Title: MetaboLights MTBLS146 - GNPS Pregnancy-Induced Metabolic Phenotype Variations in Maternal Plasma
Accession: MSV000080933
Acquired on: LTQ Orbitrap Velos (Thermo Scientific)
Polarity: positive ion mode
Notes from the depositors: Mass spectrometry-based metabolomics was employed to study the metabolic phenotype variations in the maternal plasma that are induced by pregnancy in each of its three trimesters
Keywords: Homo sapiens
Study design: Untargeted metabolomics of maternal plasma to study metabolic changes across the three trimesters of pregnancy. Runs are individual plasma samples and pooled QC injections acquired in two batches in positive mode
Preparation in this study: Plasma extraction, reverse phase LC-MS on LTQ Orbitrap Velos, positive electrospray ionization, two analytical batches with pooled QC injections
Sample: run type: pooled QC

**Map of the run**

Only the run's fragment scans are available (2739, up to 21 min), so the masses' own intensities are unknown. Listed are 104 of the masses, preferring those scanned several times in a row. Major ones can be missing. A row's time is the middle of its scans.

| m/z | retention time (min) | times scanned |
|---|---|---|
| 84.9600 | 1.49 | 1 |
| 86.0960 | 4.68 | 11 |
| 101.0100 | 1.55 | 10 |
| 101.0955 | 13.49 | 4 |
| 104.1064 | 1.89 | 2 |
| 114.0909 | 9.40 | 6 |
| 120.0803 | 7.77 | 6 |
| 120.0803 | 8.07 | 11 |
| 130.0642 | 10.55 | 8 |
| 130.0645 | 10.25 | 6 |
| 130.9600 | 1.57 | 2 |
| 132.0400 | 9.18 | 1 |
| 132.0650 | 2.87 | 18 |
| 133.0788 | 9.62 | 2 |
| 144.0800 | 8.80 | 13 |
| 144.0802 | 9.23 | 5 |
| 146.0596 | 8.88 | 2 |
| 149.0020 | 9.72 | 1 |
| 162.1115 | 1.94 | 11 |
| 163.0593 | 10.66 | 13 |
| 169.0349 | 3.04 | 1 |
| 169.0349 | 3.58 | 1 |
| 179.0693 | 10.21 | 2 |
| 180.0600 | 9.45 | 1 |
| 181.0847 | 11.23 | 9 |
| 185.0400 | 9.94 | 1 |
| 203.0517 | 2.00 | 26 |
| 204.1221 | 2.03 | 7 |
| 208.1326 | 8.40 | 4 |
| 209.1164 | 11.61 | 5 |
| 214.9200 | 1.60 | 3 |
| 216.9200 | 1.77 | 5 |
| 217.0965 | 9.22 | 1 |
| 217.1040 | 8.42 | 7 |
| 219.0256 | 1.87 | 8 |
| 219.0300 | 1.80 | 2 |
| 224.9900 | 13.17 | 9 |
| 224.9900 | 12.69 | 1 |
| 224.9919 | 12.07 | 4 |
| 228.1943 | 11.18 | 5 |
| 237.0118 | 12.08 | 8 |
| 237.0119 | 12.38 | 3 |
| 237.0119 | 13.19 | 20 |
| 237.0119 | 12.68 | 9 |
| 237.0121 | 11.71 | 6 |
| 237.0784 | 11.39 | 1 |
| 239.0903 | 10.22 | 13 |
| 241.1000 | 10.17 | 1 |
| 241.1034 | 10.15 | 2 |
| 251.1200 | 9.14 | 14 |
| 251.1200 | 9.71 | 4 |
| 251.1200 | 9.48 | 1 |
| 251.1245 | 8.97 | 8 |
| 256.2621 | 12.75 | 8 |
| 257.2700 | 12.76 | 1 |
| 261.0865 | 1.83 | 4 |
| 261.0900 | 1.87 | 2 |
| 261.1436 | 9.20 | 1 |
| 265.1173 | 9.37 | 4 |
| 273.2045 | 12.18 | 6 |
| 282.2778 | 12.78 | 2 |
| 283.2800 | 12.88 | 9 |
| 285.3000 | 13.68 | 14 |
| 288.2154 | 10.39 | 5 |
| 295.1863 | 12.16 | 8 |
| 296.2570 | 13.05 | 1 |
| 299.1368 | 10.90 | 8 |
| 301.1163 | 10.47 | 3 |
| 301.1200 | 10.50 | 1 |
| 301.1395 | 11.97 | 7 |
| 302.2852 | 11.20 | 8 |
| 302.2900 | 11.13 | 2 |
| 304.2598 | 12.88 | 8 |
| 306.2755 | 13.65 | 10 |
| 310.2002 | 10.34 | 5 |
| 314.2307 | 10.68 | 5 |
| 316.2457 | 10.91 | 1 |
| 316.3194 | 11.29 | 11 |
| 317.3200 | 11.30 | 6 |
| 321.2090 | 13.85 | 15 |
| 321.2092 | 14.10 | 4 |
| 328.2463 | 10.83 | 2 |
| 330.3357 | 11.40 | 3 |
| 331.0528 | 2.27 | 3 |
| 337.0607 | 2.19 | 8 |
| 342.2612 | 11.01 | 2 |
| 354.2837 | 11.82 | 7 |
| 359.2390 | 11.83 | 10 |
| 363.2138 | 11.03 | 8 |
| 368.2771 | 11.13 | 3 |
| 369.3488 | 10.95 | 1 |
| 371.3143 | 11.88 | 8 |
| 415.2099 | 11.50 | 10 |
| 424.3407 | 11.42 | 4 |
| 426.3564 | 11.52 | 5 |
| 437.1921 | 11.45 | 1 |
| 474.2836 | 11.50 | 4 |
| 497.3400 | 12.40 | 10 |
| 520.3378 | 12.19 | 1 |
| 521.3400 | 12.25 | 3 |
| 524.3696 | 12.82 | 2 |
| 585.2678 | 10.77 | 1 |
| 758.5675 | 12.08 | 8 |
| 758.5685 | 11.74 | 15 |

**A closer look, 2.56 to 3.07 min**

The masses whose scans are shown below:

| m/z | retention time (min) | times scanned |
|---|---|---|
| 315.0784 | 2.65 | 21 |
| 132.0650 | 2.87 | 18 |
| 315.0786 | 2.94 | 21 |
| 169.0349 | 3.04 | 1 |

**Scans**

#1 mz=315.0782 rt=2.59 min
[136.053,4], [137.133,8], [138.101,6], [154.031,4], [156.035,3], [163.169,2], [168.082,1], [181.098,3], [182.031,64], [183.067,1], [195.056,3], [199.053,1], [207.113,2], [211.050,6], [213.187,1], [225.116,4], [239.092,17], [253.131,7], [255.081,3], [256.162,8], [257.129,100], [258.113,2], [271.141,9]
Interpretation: Best ion formula, uncertain: C10H16N2NaO8+. A better scan would help confirm this. Some main peaks are unassigned, so the spectrum may be mixed.

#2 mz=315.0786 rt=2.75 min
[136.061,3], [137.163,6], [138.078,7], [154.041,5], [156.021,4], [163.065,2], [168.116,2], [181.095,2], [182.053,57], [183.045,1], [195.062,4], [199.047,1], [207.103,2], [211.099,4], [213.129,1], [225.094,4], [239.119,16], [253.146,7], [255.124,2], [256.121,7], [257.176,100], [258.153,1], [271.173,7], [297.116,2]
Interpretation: Best ion formula, uncertain: C10H16N2NaO8+. A better scan would help confirm this. Some main peaks are unassigned, so the spectrum may be mixed.

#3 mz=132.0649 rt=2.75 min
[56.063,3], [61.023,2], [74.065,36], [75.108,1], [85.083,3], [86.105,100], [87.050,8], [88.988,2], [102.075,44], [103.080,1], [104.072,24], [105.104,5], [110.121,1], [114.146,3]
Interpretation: Best ion formula, uncertain: C5H10NO3+. A better scan would help confirm this. Some main peaks are unassigned, so the spectrum may be mixed.

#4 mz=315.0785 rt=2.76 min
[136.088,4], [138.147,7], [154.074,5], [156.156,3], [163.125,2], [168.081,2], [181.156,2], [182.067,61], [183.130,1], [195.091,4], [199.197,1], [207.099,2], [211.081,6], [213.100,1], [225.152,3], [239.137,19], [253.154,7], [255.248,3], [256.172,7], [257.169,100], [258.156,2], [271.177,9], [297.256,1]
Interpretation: Best ion formula, uncertain: C10H16N2NaO8+. A better scan would help confirm this. Some main peaks are unassigned, so the spectrum may be mixed.

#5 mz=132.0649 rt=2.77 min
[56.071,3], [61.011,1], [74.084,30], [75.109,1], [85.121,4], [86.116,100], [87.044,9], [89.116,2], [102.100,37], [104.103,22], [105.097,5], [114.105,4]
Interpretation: Best ion formula, uncertain: C5H10NO3+. A better scan would help confirm this. Some main peaks are unassigned, so the spectrum may be mixed.

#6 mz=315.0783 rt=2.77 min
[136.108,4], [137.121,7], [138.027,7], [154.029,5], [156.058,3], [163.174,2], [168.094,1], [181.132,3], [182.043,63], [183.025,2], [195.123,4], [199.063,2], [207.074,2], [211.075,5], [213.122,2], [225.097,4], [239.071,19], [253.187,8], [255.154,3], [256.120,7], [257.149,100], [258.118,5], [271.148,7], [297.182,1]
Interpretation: Ion formula C10H16N2NaO8+; adduct and structure open. A better scan would help confirm this. Some main peaks are unassigned, so the spectrum may be mixed.

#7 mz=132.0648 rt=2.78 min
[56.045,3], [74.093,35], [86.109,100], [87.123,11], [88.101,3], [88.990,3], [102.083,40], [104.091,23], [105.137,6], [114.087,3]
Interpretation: Best ion formula, uncertain: C5H10NO3+. A better scan would help confirm this. Some main peaks are unassigned, so the spectrum may be mixed.

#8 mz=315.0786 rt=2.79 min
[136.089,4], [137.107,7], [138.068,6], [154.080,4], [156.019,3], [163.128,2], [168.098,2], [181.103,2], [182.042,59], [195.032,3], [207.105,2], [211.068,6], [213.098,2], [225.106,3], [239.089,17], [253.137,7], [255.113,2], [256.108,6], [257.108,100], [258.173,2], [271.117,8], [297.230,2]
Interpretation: Ion formula C10H16N2NaO8+; adduct and structure open. A better scan would help confirm this. Some main peaks are unassigned, so the spectrum may be mixed.

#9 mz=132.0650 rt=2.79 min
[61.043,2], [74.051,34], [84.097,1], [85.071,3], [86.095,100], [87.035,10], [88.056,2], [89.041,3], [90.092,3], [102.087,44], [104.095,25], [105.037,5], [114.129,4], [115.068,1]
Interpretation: Best ion formula, uncertain: C5H10NO3+. A better scan would help confirm this. Some main peaks are unassigned, so the spectrum may be mixed.

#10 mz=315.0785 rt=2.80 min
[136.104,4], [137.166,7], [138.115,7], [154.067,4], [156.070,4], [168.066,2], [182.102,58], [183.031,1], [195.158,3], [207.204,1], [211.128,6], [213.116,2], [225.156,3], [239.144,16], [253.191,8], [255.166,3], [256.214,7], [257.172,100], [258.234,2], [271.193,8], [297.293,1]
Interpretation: Best ion formula, uncertain: C10H16N2NaO8+. A better scan would help confirm this. Some main peaks are unassigned, so the spectrum may be mixed.

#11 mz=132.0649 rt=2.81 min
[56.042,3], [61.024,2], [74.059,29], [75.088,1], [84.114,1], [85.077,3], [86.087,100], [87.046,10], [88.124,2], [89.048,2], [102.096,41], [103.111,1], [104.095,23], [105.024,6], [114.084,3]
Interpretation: Best ion formula, uncertain: C5H10NO3+. A better scan would help confirm this. Some main peaks are unassigned, so the spectrum may be mixed.

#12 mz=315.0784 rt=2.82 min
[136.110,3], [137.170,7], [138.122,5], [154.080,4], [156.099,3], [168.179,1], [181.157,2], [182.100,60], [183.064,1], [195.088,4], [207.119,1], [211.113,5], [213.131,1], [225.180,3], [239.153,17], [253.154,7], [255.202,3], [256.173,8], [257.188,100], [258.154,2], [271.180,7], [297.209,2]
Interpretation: Best ion formula, uncertain: C10H16N2NaO8+. A better scan would help confirm this. Some main peaks are unassigned, so the spectrum may be mixed.

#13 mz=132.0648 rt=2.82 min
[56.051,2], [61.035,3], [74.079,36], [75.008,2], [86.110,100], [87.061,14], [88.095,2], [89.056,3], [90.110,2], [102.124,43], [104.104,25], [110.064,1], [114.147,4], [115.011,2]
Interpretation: Best ion formula, uncertain: C5H10NO3+. A better scan would help confirm this. Some main peaks are unassigned, so the spectrum may be mixed.

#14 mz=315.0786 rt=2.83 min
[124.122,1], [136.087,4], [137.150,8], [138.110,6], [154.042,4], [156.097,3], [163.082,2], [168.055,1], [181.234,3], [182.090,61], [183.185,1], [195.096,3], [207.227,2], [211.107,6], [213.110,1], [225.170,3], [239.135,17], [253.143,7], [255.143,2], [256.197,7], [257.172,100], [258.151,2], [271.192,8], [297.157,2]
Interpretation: Best ion formula, uncertain: C10H16N2NaO8+. A better scan would help confirm this. Some main peaks are unassigned, so the spectrum may be mixed.

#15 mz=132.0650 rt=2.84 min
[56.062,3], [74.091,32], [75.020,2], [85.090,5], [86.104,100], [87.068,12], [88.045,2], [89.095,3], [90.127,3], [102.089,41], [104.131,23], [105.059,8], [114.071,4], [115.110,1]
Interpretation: Best ion formula, uncertain: C5H10NO3+. A better scan would help confirm this. Some main peaks are unassigned, so the spectrum may be mixed.

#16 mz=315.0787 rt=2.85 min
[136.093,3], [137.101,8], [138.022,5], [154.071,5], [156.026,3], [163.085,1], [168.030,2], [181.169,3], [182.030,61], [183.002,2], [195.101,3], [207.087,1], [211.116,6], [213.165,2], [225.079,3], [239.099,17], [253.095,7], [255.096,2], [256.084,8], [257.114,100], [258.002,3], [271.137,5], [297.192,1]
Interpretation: Best ion formula, uncertain: C10H16N2NaO8+. A better scan would help confirm this. Some main peaks are unassigned, so the spectrum may be mixed.

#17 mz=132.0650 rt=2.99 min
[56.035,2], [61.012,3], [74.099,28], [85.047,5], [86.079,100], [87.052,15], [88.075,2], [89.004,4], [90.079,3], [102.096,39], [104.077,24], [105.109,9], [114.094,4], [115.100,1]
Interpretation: Best ion formula, uncertain: C5H10NO3+. A better scan would help confirm this. Some main peaks are unassigned, so the spectrum may be mixed.

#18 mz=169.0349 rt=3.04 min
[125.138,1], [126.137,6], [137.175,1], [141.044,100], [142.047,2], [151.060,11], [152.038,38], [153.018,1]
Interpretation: Best ion formula, uncertain: C5H5N4O3+. A better scan would help confirm this. Some main peaks are unassigned, so the spectrum may be mixed.

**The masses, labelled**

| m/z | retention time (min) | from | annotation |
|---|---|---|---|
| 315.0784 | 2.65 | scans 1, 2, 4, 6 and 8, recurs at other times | tentatively C10H16N2NaO8+ (the spectrum may be mixed) (perhaps background, or a peak's tail) |
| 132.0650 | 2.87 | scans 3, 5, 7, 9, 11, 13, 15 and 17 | tentatively C5H10NO3+ (the spectrum may be mixed) |
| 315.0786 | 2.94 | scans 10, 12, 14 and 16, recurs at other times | tentatively C10H16N2NaO8+ (the spectrum may be mixed) (perhaps background, or a peak's tail) |
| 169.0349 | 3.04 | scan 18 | tentatively C5H5N4O3+ (the spectrum may be mixed) |